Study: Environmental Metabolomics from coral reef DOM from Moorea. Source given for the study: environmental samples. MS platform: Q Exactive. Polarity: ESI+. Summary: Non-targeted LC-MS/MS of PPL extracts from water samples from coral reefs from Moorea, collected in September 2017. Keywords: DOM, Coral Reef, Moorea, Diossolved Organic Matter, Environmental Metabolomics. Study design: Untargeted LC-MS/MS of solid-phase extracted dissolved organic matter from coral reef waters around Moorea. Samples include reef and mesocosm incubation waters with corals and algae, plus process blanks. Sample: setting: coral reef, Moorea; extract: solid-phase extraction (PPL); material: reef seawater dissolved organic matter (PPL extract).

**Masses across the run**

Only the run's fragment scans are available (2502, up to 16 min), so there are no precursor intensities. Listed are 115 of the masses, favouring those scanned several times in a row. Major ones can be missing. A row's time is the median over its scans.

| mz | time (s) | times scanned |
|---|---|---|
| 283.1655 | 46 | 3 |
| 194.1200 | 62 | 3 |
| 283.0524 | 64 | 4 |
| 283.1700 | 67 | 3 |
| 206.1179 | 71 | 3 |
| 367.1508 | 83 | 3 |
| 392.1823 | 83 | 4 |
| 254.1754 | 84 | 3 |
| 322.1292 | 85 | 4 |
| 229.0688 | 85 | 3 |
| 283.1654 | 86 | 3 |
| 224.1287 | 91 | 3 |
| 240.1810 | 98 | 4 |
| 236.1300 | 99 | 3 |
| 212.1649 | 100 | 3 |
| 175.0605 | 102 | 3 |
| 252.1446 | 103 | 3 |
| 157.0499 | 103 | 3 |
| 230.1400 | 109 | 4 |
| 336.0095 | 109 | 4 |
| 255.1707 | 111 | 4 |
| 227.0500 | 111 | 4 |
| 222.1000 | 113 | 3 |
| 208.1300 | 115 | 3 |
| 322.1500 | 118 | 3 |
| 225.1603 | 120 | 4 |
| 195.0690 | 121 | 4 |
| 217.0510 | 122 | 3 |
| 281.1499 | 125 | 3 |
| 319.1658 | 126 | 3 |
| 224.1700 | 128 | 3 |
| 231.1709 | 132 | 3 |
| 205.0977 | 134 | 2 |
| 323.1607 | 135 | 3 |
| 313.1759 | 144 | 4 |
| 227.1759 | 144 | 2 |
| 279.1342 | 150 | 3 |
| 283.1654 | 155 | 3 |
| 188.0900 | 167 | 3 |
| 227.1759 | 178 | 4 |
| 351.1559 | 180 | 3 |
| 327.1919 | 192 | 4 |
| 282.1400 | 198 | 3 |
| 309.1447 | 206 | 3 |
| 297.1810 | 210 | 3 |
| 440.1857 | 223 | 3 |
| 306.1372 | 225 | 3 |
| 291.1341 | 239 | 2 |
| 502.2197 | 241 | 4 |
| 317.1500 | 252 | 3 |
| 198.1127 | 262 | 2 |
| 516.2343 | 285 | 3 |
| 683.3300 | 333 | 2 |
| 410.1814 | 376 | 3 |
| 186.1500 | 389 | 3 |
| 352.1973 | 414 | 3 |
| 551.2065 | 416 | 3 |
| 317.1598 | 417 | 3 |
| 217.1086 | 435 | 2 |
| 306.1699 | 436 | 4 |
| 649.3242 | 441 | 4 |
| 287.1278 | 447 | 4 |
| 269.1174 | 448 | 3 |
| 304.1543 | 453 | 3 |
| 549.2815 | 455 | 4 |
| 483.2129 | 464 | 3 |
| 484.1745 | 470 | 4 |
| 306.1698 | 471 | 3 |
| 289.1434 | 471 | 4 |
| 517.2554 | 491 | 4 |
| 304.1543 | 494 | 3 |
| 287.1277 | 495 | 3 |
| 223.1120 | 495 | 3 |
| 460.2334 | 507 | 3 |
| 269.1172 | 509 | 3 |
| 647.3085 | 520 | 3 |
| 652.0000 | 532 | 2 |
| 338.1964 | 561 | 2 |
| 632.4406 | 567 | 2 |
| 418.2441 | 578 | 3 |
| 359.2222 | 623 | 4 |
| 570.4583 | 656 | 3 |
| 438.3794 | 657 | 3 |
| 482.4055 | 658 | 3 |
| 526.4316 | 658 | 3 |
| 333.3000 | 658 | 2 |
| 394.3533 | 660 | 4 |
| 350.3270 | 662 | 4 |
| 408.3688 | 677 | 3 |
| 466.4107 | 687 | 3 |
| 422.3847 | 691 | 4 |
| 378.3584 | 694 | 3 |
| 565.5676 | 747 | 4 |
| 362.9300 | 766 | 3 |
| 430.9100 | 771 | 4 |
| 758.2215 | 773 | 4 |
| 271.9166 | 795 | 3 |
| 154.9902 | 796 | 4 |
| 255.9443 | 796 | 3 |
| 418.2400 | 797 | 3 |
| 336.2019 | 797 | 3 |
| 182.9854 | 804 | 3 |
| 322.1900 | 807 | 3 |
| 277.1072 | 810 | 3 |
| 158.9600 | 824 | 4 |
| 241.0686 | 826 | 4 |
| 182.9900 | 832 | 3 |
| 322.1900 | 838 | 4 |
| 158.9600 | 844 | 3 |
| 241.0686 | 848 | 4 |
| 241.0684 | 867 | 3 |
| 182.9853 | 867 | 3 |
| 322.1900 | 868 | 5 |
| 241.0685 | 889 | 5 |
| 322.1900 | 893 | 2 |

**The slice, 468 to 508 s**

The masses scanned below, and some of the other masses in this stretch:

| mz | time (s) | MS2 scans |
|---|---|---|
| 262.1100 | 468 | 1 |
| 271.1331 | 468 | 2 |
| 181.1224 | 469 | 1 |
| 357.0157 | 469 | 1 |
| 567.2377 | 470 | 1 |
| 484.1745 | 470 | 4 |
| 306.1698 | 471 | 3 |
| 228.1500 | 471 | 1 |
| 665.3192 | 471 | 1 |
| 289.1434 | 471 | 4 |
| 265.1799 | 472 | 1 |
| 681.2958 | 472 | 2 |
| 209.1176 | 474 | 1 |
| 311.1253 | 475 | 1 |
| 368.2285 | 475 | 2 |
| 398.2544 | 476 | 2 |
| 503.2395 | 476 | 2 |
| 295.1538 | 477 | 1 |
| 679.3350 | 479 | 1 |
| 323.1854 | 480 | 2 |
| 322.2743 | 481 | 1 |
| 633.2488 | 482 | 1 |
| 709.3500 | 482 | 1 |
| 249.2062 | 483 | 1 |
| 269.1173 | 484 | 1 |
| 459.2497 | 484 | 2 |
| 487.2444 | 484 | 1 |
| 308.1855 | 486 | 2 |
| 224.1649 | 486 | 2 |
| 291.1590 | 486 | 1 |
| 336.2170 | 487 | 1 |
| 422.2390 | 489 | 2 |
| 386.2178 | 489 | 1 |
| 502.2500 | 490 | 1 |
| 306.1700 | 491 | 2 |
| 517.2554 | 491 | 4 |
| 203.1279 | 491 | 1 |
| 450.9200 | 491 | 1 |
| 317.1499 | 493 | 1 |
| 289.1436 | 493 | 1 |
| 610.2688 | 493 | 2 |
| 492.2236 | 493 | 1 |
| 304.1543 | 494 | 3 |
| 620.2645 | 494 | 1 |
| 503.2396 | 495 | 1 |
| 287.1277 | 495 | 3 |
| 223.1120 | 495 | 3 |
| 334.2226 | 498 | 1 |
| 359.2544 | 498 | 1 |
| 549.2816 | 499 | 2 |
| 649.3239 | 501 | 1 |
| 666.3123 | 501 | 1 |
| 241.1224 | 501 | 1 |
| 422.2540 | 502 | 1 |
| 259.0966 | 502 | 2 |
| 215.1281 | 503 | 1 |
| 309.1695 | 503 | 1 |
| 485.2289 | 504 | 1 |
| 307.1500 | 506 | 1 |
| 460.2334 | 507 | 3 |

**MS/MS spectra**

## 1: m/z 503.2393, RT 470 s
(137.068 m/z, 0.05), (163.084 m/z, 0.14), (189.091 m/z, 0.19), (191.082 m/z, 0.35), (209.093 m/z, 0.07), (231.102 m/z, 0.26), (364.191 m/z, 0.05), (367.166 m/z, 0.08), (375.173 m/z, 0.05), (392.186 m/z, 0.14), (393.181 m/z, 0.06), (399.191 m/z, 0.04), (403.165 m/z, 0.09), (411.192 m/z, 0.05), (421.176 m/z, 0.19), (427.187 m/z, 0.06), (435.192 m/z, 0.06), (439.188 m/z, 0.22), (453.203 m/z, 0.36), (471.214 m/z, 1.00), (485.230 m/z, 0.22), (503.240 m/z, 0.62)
Peaks explained: 471.214 C25H31N2O7+, 453.203 C25H29N2O6+, 231.102 C14H15O3+, 191.082 C10H11N2O2+. Ion formula probably C26H35N2O8+.

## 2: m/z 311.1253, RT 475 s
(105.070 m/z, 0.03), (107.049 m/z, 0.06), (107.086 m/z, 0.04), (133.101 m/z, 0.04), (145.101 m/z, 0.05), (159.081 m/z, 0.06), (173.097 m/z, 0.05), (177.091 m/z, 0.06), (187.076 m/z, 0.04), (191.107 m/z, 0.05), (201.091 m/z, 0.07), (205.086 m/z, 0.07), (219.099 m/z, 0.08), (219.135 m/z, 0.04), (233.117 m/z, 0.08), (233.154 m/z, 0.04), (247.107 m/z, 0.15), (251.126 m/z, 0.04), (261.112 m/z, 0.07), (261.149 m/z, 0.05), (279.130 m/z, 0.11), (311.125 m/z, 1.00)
The ion is C17H20NaO4+. This ion alone may not settle the call.

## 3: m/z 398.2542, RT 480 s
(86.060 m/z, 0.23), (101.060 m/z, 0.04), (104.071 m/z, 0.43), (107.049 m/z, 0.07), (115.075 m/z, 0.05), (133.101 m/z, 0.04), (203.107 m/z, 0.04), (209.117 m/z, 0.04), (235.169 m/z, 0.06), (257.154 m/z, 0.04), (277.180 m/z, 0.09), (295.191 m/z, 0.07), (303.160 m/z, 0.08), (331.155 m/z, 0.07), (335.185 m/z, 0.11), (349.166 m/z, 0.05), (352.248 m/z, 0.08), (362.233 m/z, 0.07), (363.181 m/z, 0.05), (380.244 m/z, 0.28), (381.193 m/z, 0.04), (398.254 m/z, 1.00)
Peaks explained: 380.244 C21H34NO5+, 335.185 C19H27O5+, 104.071 C4H10NO2+, 86.060 C4H8NO+. The ion is C21H36NO6+.

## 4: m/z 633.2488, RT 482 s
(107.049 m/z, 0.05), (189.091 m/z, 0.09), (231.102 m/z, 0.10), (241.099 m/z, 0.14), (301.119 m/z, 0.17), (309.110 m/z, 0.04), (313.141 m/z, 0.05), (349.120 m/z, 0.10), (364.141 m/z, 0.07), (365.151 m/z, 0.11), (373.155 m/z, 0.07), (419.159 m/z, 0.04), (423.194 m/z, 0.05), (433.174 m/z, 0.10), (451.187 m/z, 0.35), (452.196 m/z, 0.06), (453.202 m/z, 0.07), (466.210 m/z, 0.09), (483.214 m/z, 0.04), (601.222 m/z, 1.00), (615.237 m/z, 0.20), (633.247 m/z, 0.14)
Fragments: 615.237 C29H33F2N6O7+, 601.222 C28H31F2N6O7+, 301.119 C16H17N2O4+, 107.049 C7H7O+. Level 4: C29H34F2N6O8 | [M+H]+.

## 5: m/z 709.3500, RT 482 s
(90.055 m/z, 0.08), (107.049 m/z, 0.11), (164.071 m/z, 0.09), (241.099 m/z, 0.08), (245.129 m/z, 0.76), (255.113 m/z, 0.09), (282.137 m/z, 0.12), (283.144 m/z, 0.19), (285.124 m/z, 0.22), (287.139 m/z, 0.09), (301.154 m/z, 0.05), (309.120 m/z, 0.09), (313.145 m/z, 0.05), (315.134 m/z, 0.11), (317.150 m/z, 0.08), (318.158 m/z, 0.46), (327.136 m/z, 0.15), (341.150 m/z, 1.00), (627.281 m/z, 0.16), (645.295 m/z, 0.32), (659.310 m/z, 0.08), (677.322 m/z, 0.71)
Mass differences fit CH4O to 677.322. By mass alone: 107.049 C7H7O+, 90.055 C3H8NO2+.

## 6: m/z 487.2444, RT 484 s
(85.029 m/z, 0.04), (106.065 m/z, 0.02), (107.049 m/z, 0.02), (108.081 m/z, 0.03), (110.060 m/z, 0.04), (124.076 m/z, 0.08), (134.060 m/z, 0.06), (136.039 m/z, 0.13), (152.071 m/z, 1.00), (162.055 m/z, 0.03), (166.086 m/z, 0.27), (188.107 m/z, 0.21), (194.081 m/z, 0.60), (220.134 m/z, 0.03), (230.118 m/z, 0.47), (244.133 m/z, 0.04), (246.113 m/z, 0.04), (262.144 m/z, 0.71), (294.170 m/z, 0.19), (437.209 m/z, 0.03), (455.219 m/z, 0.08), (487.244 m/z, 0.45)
Fragments: 262.144 C15H20NO3+, 230.118 C14H16NO2+, 194.081 C10H12NO3+, 188.107 C12H14NO+, 166.086 C9H12NO2+, 152.071 C8H10NO2+. The ion is C26H35N2O7+.

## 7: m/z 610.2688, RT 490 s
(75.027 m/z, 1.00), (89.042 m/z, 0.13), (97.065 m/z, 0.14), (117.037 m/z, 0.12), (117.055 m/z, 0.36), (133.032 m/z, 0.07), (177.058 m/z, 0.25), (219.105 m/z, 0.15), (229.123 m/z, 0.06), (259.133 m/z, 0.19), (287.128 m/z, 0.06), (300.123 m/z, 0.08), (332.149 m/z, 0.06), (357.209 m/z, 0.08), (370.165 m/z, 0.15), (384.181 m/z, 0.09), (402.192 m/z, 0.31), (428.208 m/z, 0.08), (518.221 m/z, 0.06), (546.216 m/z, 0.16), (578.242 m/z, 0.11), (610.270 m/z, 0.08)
Mass differences fit CH4O to 578.242. Tentative formulas, best first: C30H44NO10S+ 0.69. Under C30H44NO10S+: fragment formulas: 402.192 C22H28NO6+, 177.058 C7H13O3S+, 117.055 C5H9O3+, 75.027 C3H7S+.

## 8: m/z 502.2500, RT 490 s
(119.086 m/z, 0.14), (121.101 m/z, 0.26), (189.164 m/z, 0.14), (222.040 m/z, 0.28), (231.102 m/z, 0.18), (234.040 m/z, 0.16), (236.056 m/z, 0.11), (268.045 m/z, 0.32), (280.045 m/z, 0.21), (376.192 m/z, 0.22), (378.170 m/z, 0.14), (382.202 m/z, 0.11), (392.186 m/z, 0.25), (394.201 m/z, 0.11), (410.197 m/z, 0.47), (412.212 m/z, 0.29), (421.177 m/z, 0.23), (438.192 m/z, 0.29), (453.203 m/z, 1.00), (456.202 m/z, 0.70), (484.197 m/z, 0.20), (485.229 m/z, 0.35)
By mass alone: 121.101 C9H13+, 119.086 C9H11+.

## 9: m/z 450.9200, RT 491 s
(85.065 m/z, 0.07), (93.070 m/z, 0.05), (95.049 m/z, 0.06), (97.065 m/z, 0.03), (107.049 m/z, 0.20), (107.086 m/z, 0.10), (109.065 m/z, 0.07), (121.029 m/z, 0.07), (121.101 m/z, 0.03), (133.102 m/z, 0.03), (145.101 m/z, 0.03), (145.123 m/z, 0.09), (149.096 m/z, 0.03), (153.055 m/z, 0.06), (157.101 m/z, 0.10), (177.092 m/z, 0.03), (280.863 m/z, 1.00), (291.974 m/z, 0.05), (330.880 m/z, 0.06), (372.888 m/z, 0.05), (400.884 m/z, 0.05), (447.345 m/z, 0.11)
By mass alone: 157.101 C12H13+, 145.123 C8H17O2+, 109.065 C7H9O+, 107.086 C8H11+, 107.049 C7H7O+.

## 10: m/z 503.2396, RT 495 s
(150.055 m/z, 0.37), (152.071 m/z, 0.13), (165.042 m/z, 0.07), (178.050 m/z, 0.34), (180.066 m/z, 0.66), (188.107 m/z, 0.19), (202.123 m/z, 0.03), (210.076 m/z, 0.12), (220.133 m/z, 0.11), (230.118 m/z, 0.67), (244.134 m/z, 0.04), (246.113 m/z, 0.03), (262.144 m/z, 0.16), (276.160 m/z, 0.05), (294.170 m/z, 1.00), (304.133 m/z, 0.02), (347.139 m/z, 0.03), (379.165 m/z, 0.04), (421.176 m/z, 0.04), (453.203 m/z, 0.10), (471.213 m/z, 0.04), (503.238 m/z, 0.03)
Ion formula probably C26H35N2O8+. This ion alone may not settle the call.

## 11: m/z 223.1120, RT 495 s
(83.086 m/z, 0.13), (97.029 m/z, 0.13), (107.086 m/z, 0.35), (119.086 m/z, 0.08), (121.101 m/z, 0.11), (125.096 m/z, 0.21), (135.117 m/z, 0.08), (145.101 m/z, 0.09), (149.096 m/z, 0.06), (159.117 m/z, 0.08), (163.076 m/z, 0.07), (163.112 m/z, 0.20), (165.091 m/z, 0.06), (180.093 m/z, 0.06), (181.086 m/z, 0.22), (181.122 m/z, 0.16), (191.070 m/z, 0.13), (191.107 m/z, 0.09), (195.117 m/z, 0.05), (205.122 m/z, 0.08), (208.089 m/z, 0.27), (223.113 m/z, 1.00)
Mass differences fit CO to 195.117. Assigned ions: 195.117 C15H15+, 119.086 C9H11+, 107.086 C8H11+. The ion is C16H15O+.

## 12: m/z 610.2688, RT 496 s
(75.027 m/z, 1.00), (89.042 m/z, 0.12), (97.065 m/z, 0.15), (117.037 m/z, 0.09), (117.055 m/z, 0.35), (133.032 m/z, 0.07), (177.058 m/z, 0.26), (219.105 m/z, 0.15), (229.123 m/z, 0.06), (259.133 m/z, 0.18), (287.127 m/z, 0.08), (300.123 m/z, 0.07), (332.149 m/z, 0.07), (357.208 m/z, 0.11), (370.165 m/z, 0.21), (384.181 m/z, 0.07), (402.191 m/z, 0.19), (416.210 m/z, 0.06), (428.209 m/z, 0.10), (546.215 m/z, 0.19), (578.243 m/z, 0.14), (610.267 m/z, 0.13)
Mass differences fit CH4O to 578.243. Tentative formulas, best first: C30H44NO10S+ 0.63. Under C30H44NO10S+: fragment formulas: 370.165 C21H24NO5+, 177.058 C7H13O3S+, 117.055 C5H9O3+, 75.027 C3H7S+.

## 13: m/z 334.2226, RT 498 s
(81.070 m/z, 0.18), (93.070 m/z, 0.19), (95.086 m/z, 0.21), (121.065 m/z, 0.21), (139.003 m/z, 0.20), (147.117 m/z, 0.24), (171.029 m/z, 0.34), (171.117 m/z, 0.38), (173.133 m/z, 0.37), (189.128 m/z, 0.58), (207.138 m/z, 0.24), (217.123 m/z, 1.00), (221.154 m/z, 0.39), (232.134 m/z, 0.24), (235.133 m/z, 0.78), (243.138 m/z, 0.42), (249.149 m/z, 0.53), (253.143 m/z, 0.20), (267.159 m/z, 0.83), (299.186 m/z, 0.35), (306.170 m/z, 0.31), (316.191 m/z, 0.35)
Fragment formulas: 267.159 C15H23O4+, 235.133 C14H19O3+, 217.123 C14H17O2+, 189.128 C13H17O+. The ion is C16H32NO6+.

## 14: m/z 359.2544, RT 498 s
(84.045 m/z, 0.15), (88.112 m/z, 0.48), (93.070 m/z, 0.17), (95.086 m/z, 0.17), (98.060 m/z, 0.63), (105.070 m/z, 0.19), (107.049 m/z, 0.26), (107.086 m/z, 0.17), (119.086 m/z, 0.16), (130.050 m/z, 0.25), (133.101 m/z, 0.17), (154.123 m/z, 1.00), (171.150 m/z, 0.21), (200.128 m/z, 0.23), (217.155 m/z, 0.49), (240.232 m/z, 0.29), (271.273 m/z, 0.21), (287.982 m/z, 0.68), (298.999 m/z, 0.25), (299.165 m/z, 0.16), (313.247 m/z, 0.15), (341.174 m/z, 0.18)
Fragment formulas: 217.155 C10H21N2O3+, 154.123 C9H16NO+, 98.060 C5H8NO+. Ion formula probably C18H35N2O5+.

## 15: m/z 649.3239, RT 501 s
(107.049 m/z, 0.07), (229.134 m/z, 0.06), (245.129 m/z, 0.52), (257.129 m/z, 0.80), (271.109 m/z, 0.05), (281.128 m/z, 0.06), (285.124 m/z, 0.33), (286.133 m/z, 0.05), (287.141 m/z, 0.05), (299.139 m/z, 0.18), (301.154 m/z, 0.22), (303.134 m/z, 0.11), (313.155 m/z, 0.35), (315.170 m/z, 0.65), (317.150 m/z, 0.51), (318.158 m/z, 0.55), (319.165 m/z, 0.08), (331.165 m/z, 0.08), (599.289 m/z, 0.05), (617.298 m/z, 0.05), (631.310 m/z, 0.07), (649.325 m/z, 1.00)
Peaks explained: 317.150 C17H21N2O4+, 315.170 C18H23N2O3+, 313.155 C18H21N2O3+, 285.124 C16H17N2O3+, 257.129 C15H17N2O2+, 245.129 C14H17N2O2+. Ion C35H45N4O8+, likely [M+H]+ of C35H44N4O8; structure open. Likely class: Tetrapyrroles and derivatives.

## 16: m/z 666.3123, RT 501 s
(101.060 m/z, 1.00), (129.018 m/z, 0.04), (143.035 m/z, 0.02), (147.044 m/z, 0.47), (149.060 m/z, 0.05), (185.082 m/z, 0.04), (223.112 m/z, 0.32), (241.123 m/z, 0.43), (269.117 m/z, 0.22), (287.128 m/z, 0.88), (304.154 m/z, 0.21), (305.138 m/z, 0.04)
Tentative formulas, best first: C33H48NO13+ 0.71. If right, neutral C33H44O13, [M+NH4]+. Under C33H48NO13+: assigned ions: 287.128 C17H19O4+, 241.123 C16H17O2+, 147.044 C9H7O2+, 101.060 C5H9O2+.

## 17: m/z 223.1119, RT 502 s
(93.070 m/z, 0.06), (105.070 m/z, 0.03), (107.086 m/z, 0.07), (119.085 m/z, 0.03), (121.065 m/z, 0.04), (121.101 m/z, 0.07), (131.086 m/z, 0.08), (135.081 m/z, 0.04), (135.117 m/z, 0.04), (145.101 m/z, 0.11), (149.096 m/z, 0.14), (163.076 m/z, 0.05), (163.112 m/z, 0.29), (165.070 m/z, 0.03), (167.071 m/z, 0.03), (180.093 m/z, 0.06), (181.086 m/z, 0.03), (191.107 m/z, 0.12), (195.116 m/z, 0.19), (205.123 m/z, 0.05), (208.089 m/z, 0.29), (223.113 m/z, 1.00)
Assigned ions: 135.081 C9H11O+, 131.086 C10H11+, 121.065 C8H9O+, 107.086 C8H11+, 105.070 C8H9+, 93.070 C7H9+. The ion is C16H15O+.

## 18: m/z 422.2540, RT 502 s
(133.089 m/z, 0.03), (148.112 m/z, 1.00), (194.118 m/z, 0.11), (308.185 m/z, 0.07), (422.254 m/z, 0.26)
Peaks explained: 308.185 C17H26NO4+, 194.118 C11H16NO2+, 148.112 C10H14N+. Ion formula probably C23H36NO6+.

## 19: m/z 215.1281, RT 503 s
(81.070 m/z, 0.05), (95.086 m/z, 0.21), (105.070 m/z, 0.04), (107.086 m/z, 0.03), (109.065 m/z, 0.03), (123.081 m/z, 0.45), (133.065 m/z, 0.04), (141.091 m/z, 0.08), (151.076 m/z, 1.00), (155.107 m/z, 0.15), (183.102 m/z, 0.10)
Assigned product ions: 151.076 C9H11O2+, 123.081 C8H11O+, 95.086 C7H11+. Ion C11H19O4+, likely [M+H]+ of C11H18O4; structure open. Likely class: Fatty Acyls.
Structure candidates for C11H18O4 [M+H]+, most likely first: COC(=O)CCC=CCCCC(=O)OC (in silico) (0.11) | dimethyl 2-(4-methylpent-4-enyl)propanedioate, C=C(C)CCCC(C(=O)OC)C(=O)OC (0.09) | dimethyl (Z)-3-methyloct-2-enedioate, COC(=O)C=C(C)CCCCC(=O)OC (0.04) | something else (0.76)

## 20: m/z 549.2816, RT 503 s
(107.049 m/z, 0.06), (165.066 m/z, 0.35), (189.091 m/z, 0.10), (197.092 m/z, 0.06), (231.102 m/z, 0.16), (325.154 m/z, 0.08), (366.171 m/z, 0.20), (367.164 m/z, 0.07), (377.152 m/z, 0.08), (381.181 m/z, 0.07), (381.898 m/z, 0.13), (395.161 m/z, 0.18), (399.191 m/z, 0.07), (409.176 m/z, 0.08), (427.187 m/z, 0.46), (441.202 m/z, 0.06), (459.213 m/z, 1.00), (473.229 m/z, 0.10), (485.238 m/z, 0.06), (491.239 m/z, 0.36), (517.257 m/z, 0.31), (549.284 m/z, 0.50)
By mass alone: 107.049 C7H7O+.

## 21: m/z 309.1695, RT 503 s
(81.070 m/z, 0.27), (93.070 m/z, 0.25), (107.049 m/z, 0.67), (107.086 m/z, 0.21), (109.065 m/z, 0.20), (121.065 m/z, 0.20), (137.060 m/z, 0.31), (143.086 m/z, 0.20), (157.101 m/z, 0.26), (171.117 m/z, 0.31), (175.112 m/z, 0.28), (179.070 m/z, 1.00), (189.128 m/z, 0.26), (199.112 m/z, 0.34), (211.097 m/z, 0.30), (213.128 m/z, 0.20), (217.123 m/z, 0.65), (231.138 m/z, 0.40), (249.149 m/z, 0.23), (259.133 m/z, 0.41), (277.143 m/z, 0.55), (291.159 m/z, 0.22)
Fragment formulas: 277.143 C16H21O4+, 217.123 C14H17O2+, 179.070 C10H11O3+, 107.049 C7H7O+. The ion is C17H25O5+.

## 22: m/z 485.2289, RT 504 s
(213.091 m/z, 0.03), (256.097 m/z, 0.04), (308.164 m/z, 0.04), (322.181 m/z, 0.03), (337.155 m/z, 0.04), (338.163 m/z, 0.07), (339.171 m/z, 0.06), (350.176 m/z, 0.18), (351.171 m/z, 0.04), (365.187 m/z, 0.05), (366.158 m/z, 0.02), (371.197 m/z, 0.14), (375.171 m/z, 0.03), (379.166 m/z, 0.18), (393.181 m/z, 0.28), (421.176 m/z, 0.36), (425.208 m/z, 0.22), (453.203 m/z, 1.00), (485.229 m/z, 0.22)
Assigned product ions: 453.203 C25H29N2O6+, 421.176 C24H25N2O5+. The ion is C26H33N2O7+.

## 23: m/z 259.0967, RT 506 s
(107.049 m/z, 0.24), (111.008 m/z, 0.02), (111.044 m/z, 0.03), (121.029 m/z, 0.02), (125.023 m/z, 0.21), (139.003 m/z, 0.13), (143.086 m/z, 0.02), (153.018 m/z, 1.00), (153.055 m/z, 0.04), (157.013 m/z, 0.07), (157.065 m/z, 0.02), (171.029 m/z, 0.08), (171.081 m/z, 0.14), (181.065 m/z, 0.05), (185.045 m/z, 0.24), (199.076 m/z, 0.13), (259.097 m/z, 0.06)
Peaks explained: 153.018 C7H5O4+, 107.049 C7H7O+. The ion is C15H15O4+.

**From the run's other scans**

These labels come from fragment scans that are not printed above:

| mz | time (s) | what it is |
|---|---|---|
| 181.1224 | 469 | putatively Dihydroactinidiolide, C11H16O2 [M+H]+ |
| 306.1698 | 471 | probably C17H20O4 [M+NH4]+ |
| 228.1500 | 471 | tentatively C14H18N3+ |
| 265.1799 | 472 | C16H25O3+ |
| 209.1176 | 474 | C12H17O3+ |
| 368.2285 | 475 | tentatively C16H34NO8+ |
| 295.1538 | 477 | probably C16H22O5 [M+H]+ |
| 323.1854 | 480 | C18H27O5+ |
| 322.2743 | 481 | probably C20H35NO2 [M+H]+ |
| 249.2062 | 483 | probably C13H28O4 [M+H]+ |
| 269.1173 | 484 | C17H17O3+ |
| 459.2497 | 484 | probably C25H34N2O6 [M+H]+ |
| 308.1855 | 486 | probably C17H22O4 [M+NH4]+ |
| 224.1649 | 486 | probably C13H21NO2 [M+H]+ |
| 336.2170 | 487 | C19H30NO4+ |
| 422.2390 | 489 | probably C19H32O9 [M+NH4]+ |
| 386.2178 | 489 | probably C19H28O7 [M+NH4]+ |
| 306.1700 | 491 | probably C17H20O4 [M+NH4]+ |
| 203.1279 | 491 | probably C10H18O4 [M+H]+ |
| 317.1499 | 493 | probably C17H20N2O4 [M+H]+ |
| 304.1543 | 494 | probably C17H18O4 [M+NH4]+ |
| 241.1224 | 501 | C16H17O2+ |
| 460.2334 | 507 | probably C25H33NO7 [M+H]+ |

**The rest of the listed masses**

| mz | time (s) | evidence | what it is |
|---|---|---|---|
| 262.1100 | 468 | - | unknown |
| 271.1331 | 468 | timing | probably [M+H-H2O]+ of the molecule that gives 306.1698 (C17H20O4) |
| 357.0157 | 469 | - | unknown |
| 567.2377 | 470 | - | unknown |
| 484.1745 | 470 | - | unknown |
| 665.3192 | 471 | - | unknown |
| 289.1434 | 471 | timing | probably [M+H]+ of the molecule that gives 306.1698 (C17H20O4) |
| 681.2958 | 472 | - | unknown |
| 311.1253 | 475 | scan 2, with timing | probably [M+Na]+ of the molecule that gives 306.1698 (C17H20O4) |
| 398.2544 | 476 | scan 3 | C21H36NO6+ |
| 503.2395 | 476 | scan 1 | tentatively C26H35N2O8+ |
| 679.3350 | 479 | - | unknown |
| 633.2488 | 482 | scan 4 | probably C29H34F2N6O8 [M+H]+ |
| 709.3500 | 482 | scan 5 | unknown |
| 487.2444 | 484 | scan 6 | C26H35N2O7+ |
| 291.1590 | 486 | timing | probably [M+H]+ of the molecule that gives 308.1855 (C17H22O4) |
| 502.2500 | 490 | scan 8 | unknown |
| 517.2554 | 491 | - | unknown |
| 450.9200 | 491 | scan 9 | unknown |
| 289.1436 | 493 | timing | probably [M+H]+ of the molecule that gives 306.1700 (C17H20O4) |
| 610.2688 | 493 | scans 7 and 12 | unknown |
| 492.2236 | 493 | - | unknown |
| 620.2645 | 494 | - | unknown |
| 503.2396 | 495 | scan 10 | tentatively C26H35N2O8+ |
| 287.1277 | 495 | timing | probably [M+H]+ of the molecule that gives 304.1543 (C17H18O4) |
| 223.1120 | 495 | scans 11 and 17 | probably C16H15O+ |
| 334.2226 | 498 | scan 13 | C16H32NO6+ |
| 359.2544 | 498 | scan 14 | tentatively C18H35N2O5+ |
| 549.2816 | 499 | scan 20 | unknown |
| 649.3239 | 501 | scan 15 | probably C35H44N4O8 [M+H]+ |
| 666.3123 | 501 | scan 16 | unknown |
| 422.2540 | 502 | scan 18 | tentatively C23H36NO6+ |
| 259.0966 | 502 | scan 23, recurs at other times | C15H15O4+ (perhaps background, or a peak's tail) |
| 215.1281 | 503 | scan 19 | probably C11H18O4 [M+H]+ |
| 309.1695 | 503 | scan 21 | C17H25O5+ |
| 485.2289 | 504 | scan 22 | C26H33N2O7+ |
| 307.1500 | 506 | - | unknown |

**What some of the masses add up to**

- At 471 s, 4 masses probably come from one molecule, C17H20O4: 306.1698 [M+NH4]+, 289.1434 [M+H]+, 311.1253 [M+Na]+ and 271.1331 [M+H-H2O]+.
- At 486 s, 2 masses probably come from one molecule, C17H22O4: 308.1855 [M+NH4]+ and 291.1590 [M+H]+.
- At 491 s, 2 masses probably come from one molecule, C17H20O4: 306.1700 [M+NH4]+ and 289.1436 [M+H]+.
- At 494 s, 2 masses probably come from one molecule, C17H18O4: 304.1543 [M+NH4]+ and 287.1277 [M+H]+.